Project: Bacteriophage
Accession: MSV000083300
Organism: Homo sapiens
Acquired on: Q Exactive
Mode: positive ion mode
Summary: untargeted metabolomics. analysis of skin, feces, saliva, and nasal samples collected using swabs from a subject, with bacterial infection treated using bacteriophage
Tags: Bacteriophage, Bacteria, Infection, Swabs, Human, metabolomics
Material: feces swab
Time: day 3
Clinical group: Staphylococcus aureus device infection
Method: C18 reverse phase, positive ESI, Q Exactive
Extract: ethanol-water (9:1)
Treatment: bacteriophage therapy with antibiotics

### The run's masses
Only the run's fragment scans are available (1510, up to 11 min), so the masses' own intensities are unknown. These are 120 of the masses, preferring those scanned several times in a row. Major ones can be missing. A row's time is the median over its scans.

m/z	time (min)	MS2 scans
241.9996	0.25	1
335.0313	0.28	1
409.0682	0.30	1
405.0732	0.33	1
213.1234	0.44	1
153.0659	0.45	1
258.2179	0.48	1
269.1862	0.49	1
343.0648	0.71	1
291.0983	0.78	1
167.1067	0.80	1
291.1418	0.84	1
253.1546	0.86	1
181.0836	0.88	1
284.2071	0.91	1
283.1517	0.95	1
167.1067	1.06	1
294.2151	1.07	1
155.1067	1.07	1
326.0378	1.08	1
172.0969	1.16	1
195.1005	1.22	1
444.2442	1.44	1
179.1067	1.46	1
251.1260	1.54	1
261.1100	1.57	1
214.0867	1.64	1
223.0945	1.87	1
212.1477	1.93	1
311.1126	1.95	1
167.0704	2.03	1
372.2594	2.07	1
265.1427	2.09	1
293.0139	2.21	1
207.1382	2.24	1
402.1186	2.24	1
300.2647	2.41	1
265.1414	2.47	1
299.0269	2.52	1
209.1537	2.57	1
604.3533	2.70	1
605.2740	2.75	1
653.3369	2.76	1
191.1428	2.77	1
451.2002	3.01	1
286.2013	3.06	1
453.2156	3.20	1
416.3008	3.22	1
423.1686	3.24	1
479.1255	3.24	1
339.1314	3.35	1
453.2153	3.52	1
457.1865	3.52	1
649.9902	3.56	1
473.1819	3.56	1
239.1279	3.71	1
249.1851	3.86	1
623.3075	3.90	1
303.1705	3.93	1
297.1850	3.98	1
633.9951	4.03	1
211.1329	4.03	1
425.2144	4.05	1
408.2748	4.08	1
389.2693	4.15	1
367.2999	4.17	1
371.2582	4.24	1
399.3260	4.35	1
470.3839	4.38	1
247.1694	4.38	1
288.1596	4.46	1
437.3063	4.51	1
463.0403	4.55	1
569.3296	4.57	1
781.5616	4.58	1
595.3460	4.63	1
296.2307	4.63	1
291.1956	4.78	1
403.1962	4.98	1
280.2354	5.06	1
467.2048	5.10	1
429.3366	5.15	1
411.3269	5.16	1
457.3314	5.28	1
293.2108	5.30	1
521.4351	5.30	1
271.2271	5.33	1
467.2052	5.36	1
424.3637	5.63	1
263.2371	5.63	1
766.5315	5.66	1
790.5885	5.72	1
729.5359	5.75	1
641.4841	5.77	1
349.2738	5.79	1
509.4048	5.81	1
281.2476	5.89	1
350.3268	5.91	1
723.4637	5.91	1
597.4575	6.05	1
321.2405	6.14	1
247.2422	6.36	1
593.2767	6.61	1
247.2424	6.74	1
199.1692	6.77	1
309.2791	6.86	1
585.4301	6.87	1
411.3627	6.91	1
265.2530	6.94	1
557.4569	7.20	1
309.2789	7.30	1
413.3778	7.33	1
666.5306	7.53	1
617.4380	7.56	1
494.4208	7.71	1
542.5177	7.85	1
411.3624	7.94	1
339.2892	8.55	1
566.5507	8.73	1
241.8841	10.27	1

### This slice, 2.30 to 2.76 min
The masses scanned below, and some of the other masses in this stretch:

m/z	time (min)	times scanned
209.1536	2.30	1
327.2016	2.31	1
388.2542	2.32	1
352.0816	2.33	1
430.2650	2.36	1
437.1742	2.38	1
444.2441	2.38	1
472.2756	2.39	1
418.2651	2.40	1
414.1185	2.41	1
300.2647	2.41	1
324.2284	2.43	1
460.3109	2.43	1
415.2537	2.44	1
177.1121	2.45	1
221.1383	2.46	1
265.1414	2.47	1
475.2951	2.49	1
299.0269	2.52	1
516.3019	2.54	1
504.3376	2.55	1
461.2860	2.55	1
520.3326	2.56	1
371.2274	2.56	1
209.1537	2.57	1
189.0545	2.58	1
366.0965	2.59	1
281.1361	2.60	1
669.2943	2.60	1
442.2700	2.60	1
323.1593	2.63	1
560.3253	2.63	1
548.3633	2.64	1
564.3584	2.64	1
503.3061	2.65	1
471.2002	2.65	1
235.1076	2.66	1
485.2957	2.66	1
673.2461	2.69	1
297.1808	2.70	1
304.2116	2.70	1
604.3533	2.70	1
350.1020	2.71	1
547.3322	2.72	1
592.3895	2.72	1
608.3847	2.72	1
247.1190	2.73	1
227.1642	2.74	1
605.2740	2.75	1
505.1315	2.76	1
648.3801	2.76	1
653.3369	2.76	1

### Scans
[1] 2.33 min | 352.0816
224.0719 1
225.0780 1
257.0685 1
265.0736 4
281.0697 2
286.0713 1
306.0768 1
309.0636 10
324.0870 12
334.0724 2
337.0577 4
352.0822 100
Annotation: C19H14NO6+; most likely C19H13NO6 as [M+H]+. No structure assigned.
Assigned peaks: 265.0736: C16H11NO3+•; 286.0713: C15H12NO5+ (loss of C4H2O); 306.0768: C18H12NO4+ (loss of CH2O2); 309.0636: C17H11NO5+•; 324.0870: C18H14NO5+ (loss of CO); 337.0577: C18H11NO6+•; 352.0822: precursor

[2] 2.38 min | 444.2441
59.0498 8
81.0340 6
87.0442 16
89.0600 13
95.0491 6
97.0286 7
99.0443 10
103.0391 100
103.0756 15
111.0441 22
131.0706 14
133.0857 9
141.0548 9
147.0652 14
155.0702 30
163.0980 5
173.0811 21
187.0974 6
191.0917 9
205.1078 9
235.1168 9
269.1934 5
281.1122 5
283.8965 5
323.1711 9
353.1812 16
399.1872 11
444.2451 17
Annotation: C18H38NO11+; most likely C18H34O11 as [M+NH4]+. No structure assigned. Likely class: Carboxylic acids and derivatives.
Chance of each structure for C18H34O11 [M+NH4]+: CCOC(=O)COCCOCCOCCOCCOCCOCCOCC(=O)O (in silico), p=12%; COC(=O)COCCOCCOCCOCCOCCOCCOCC(=O)OC, p=5%; COC(=O)CCOCCOCCOCCOCCOCCOCCOCC(=O)O, p=5%; something else, p=78%
Assigned peaks: 59.0498: C3H7O+; 81.0340: C5H5O+; 87.0442: C4H7O2+; 89.0600: C4H9O2+; 95.0491: C6H7O+; 97.0286: C5H5O2+; 99.0443: C5H7O2+; 103.0391: C4H7O3+; 103.0756: C5H11O2+; 111.0441: C6H7O2+; 131.0706: C6H11O3+; 133.0857: C6H13O3+; 141.0548: C7H9O3+; 147.0652: C6H11O4+; 155.0702: C8H11O3+; 173.0811: C8H13O4+; 187.0974: C9H15O4+; 191.0917: C8H15O5+; 205.1078: C9H17O5+; 323.1711: C14H27O8+; 353.1812: C15H29O9+ (loss of C3H9NO2); 399.1872: C16H31O11+ (loss of C2H7N); 444.2451: precursor

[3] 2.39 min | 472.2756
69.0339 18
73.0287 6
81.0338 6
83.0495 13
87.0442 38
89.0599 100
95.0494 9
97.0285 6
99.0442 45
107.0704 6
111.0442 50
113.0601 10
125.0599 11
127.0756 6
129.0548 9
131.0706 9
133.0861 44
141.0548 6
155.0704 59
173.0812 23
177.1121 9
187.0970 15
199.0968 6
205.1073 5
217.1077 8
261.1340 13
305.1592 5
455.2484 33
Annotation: C20H42NO11+; most likely C20H38O11 as [M+NH4]+. No structure assigned.
Chance of each structure for C20H38O11 [M+NH4]+: OCCOCCOCCOCCOC1COC2C(OCCOCCOCCO)COC12 (in silico), p=12%; OCCOCCOCCOCCOC=COC=COCCOCCOCCOCCO (in silico), p=3%; something else, p=85%
Assigned peaks: 69.0339: C4H5O+; 73.0287: C3H5O2+; 81.0338: C5H5O+; 83.0495: C5H7O+; 87.0442: C4H7O2+; 89.0599: C4H9O2+; 95.0494: C6H7O+; 97.0285: C5H5O2+; 99.0442: C5H7O2+; 107.0704: C4H11O3+; 111.0442: C6H7O2+; 113.0601: C6H9O2+; 125.0599: C7H9O2+; 127.0756: C7H11O2+; 129.0548: C6H9O3+; 131.0706: C6H11O3+; 133.0861: C6H13O3+; 141.0548: C7H9O3+; 155.0704: C8H11O3+; 173.0812: C8H13O4+; 177.1121: C8H17O4+; 187.0970: C9H15O4+; 199.0968: C10H15O4+; 205.1073: C9H17O5+; 217.1077: C10H17O5+; 455.2484: C20H39O11+ (loss of NH3)

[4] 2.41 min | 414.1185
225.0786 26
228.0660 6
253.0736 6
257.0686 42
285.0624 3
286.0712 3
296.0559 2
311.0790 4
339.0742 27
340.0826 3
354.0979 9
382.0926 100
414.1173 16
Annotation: Ion formula probably C21H20NO8+.
Assigned peaks: 225.0786: C14H11NO2+•; 228.0660: C13H10NO3+; 257.0686: C14H11NO4+•; 339.0742: C18H13NO6+•; 354.0979: C19H16NO6+ (loss of C2H4O2); 382.0926: C20H16NO7+ (loss of CH4O); 414.1173: precursor

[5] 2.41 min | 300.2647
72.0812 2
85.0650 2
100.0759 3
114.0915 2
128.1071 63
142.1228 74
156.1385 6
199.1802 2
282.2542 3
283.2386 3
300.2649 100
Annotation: The ion is C16H34N3O2+.
Assigned peaks: 100.0759: C5H10NO+; 128.1071: C7H14NO+; 142.1228: C8H16NO+; 156.1385: C9H18NO+; 283.2386: C16H31N2O2+ (loss of NH3); 300.2649: precursor

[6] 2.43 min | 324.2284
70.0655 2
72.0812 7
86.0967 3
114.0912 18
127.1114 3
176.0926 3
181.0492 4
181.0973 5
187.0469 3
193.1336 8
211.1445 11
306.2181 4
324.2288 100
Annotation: Ion formula probably C17H30N3O3+.
Assigned peaks: 70.0655: C4H8N+; 72.0812: C4H10N+; 86.0967: C5H12N+; 114.0912: C6H12NO+; 127.1114: C8H15O+; 181.0973: C9H13N2O2+; 193.1336: C11H17N2O+; 211.1445: C11H19N2O2+; 306.2181: C17H28N3O2+ (loss of H2O); 324.2288: precursor

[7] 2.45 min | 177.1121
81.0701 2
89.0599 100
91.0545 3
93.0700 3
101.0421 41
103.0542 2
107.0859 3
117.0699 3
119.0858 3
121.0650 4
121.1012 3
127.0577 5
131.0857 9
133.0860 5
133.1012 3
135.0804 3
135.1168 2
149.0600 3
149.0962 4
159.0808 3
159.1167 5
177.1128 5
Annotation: The ion is C8H17O4+.
Assigned peaks: 89.0599: C4H9O2+ (loss of C4H8O2); 133.0860: C6H13O3+ (loss of C2H4O); 177.1128: precursor

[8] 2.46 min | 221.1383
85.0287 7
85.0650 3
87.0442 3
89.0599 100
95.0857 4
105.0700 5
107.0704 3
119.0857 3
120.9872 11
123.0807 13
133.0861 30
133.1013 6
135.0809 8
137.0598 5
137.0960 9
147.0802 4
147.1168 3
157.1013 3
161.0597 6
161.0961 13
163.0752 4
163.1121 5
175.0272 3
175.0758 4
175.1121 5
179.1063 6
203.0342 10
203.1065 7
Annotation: The ion is C10H21O5+.
Assigned peaks: 85.0287: C4H5O2+; 89.0599: C4H9O2+; 95.0857: C7H11+; 105.0700: C8H9+; 123.0807: C8H11O+; 133.0861: C6H13O3+ (loss of C4H8O2); 135.0809: C9H11O+; 137.0598: C8H9O2+; 137.0960: C9H13O+

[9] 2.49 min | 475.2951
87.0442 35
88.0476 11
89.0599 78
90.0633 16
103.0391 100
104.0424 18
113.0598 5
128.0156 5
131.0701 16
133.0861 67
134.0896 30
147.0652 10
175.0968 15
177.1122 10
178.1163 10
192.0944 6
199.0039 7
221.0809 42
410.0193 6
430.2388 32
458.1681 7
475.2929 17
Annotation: C20H44NO11+; most likely C20H40O11 as [M+NH4]+. No structure assigned. What was isolated is the M+1 isotope of that ion.

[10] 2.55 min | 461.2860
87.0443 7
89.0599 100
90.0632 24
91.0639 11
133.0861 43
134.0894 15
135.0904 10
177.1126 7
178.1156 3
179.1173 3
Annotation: Tentatively decaethylene glycol, OCCOCCOCCOCCOCCOCCOCCOCCOCCOCCO (C20H42O11, [M+H]+). What was isolated is the M+2 isotope of that ion.

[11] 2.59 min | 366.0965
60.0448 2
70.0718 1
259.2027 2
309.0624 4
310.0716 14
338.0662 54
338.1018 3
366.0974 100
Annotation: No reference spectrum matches. Formula candidates: C12H20N3O8S+ 0.41; C20H16NO6+ 0.10. Precursor loses C2H4 to 338.0662.

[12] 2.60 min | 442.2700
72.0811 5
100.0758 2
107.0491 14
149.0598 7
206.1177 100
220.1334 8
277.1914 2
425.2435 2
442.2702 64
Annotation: C25H36N3O4+; most likely C25H35N3O4 as [M+H]+. No structure assigned. Likely class: Phenols.
Chance of each structure for C25H35N3O4 [M+H]+: NCCCCN(CCCNC(=O)CCc1ccc(O)cc1)C(=O)CCc1ccc(O)cc1 (in silico), p=17%; O=C(CCc1ccc(O)cc1)NCCCCNCCCNC(=O)CCc1ccc(O)cc1 (in silico), p=3%; something else, p=80%
Assigned peaks: 72.0811: C4H10N+; 107.0491: C7H7O+; 149.0598: C9H9O2+; 206.1177: C12H16NO2+; 220.1334: C13H18NO2+; 442.2702: precursor

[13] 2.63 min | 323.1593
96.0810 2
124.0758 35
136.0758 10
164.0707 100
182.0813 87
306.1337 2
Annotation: Ion formula probably C16H23N2O5+.
Assigned peaks: 124.0758: C7H10NO+; 136.0758: C8H10NO+; 164.0707: C9H10NO2+; 182.0813: C9H12NO3+

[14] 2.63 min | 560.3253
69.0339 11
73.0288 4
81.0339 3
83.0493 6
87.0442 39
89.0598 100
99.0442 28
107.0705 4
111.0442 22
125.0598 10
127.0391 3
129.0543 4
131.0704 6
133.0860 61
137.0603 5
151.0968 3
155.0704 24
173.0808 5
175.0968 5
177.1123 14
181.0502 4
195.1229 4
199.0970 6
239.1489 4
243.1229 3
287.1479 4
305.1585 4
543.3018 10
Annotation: The ion is C24H50NO13+.
Assigned peaks: 69.0339: C4H5O+; 83.0493: C5H7O+; 87.0442: C4H7O2+; 89.0598: C4H9O2+; 99.0442: C5H7O2+; 111.0442: C6H7O2+; 125.0598: C7H9O2+; 129.0543: C6H9O3+; 131.0704: C6H11O3+; 133.0860: C6H13O3+; 137.0603: C8H9O2+; 155.0704: C8H11O3+; 173.0808: C8H13O4+; 175.0968: C8H15O4+; 177.1123: C8H17O4+; 181.0502: C9H9O4+; 195.1229: C8H19O5+; 199.0970: C10H15O4+; 543.3018: C24H47O13+ (loss of NH3)

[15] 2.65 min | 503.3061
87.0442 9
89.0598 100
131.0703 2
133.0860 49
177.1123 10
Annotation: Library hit: undecaethylene glycol; C22H46O12; [M+H]+; OCCOCCOCCOCCOCCOCCOCCOCCOCCOCCOCCO. Class: Organic oxygen compounds > Organooxygen compounds.
Assigned peaks: 87.0442: C4H7O2+; 89.0598: C4H9O2+; 131.0703: C6H11O3+; 133.0860: C6H13O3+; 177.1123: C8H17O4+

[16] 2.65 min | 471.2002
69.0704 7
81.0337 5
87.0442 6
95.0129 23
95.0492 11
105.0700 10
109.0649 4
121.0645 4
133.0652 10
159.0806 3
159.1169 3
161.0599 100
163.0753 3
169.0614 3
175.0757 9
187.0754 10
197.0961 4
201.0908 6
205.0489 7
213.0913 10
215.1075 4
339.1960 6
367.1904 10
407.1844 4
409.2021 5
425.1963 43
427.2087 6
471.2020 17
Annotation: [M+H]+, C26H30O8, CC1(C)OC2CC(=O)OCC23C1CC(=O)C1(C)C3CCC2(C)C(c3ccoc3)OC(=O)C3OC321, Limonin [level 2]. Belongs to Prenol lipids.
Assigned peaks: 69.0704: C5H9+; 81.0337: C5H5O+; 95.0129: C5H3O2+; 95.0492: C6H7O+; 105.0700: C8H9+; 109.0649: C7H9O+; 121.0645: C8H9O+; 133.0652: C9H9O+; 159.0806: C11H11O+; 161.0599: C10H9O2+; 163.0753: C10H11O2+; 175.0757: C11H11O2+; 187.0754: C12H11O2+; 197.0961: C14H13O+; 201.0908: C13H13O2+; 205.0489: C11H9O4+; 213.0913: C14H13O2+; 215.1075: C14H15O2+; 339.1960: C22H27O3+; 367.1904: C23H27O4+; 409.2021: C25H29O5+ (loss of CH2O3); 425.1963: C25H29O6+ (loss of CH2O2); 471.2020: precursor

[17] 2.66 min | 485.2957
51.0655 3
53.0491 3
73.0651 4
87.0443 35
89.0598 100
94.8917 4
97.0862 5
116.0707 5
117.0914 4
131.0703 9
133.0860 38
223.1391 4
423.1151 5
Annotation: Appears at about the same time as scan 15, and the two masses fit one molecule, C22H46O12, as [M+H]+ there and [M+H-H2O]+ here. That would make the ion C22H45O11+.
Assigned peaks: 73.0651: C4H9O+; 87.0443: C4H7O2+; 89.0598: C4H9O2+; 117.0914: C6H13O2+; 131.0703: C6H11O3+; 133.0860: C6H13O3+

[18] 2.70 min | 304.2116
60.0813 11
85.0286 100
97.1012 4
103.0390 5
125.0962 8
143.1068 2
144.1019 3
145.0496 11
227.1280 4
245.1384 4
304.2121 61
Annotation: Level 3: CAR 8:0;O | C15H29NO5 | [M+H]+. The places of the oxygens and of any double bond are not determined.
Assigned peaks: 60.0813: C3H10N+; 85.0286: C4H5O2+; 97.1012: C7H13+; 103.0390: C4H7O3+; 125.0962: C8H13O+; 145.0496: C6H9O4+; 227.1280: C12H19O4+; 245.1384: C12H21O5+ (loss of C3H9N); 304.2121: precursor

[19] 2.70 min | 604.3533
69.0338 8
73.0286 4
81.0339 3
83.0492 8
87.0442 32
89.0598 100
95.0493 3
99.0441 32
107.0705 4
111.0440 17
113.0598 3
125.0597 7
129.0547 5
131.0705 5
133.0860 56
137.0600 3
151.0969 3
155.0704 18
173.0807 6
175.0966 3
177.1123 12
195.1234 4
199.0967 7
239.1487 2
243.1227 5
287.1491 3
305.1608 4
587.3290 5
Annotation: C26H54NO14+; most likely C26H50O14 as [M+NH4]+. No structure assigned.
Assigned peaks: 69.0338: C4H5O+; 83.0492: C5H7O+; 87.0442: C4H7O2+; 89.0598: C4H9O2+; 99.0441: C5H7O2+; 107.0705: C4H11O3+; 111.0440: C6H7O2+; 125.0597: C7H9O2+; 129.0547: C6H9O3+; 131.0705: C6H11O3+; 133.0860: C6H13O3+; 155.0704: C8H11O3+; 173.0807: C8H13O4+; 177.1123: C8H17O4+; 195.1234: C8H19O5+; 199.0967: C10H15O4+; 243.1227: C12H19O5+; 587.3290: C26H51O14+ (loss of NH3)

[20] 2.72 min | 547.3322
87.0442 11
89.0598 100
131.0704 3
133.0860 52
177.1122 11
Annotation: Tentatively dodecaethylene glycol, OCCOCCOCCOCCOCCOCCOCCOCCOCCOCCOCCOCCO (C24H50O13, [M+H]+). Likely class: Organooxygen compounds.
Chance of each structure for C24H50O13 [M+H]+: dodecaethylene glycol, OCCOCCOCCOCCOCCOCCOCCOCCOCCOCCOCCOCCO, p=60%; something else, p=40%
Assigned peaks: 87.0442: C4H7O2+; 89.0598: C4H9O2+; 133.0860: C6H13O3+; 177.1122: C8H17O4+

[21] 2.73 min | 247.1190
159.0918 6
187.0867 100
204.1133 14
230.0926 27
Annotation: C12H15N4O2+; most likely C12H14N4O2 as [M+H]+. No structure assigned.
Assigned peaks: 159.0918: C10H11N2+ (loss of C2H4N2O2); 187.0867: C11H11N2O+ (loss of CH4N2O); 204.1133: C11H14N3O+ (loss of HNCO); 230.0926: C12H12N3O2+ (loss of NH3)

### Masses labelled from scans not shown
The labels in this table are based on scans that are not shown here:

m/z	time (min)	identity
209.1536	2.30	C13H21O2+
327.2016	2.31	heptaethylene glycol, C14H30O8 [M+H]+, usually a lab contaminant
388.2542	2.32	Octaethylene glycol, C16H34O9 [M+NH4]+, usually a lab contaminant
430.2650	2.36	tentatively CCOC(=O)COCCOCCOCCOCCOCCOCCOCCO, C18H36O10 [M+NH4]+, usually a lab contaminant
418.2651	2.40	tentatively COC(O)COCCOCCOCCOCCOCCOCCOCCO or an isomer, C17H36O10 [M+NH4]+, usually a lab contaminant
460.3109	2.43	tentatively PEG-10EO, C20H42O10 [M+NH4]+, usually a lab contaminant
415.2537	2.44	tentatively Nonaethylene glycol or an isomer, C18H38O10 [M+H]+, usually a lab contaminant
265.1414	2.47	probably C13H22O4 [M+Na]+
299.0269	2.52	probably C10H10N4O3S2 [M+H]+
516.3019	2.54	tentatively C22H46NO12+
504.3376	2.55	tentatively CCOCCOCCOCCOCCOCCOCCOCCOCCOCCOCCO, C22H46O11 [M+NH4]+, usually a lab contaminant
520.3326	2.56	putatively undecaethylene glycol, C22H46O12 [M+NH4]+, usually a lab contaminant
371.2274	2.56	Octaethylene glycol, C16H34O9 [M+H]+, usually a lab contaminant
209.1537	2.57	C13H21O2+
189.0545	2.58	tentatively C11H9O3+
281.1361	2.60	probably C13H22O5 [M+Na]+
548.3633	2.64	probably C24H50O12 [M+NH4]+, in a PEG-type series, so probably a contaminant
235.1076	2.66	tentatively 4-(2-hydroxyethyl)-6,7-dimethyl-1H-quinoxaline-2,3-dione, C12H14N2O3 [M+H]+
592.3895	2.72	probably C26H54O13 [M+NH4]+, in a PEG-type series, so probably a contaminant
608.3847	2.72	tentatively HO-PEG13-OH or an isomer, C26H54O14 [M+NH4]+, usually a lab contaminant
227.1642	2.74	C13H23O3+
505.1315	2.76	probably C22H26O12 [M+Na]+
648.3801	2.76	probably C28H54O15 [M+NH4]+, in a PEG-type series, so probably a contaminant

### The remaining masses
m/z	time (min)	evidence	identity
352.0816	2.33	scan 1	probably C19H13NO6 [M+H]+
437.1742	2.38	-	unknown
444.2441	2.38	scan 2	probably C18H34O11 [M+NH4]+
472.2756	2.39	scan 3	probably C20H38O11 [M+NH4]+
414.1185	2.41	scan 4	tentatively C21H20NO8+
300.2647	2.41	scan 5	C16H34N3O2+
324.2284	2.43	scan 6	tentatively C17H30N3O3+
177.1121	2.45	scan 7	C8H17O4+
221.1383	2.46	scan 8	C10H21O5+
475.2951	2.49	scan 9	perhaps an isotope peak of C20H44NO11+
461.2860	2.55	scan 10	perhaps an isotope peak of C20H43O11+
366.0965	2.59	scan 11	unknown
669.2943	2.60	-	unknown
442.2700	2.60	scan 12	probably C25H35N3O4 [M+H]+
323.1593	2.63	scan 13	tentatively C16H23N2O5+
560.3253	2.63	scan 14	C24H50NO13+, in a PEG-type series, so probably a contaminant
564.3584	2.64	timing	probably [M+NH4]+ of the molecule that gives 547.3322 (tentatively dodecaethylene glycol), usually a lab contaminant
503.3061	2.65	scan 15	putatively undecaethylene glycol, C22H46O12 [M+H]+, usually a lab contaminant
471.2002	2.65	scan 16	putatively Limonin, C26H30O8 [M+H]+
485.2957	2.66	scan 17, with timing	probably [M+H-H2O]+ of the molecule that gives 503.3061 (putatively undecaethylene glycol), usually a lab contaminant
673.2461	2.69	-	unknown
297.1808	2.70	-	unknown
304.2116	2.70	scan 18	CAR 8:0;O, C15H29NO5 [M+H]+
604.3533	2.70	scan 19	probably C26H50O14 [M+NH4]+, in a PEG-type series, so probably a contaminant
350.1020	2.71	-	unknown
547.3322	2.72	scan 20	tentatively dodecaethylene glycol, C24H50O13 [M+H]+, usually a lab contaminant
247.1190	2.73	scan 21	probably C12H14N4O2 [M+H]+
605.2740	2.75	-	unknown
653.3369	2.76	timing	probably [M+Na]+ of the molecule that gives 648.3801 (C28H54O15), in a PEG-type series, so probably a contaminant

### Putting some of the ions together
- At 2.65 min, 2 masses probably come from one molecule, putatively undecaethylene glycol (C22H46O12), usually a lab contaminant: 503.3061 [M+H]+ and 485.2957 [M+H-H2O]+.
- At 2.72 min, 2 masses probably come from one molecule, tentatively dodecaethylene glycol (C24H50O13), usually a lab contaminant: 547.3322 [M+H]+ and 564.3584 [M+NH4]+.
- At 2.76 min, 2 masses probably come from one molecule, C28H54O15, in a PEG-type series, so probably a contaminant: 648.3801 [M+NH4]+ and 653.3369 [M+Na]+.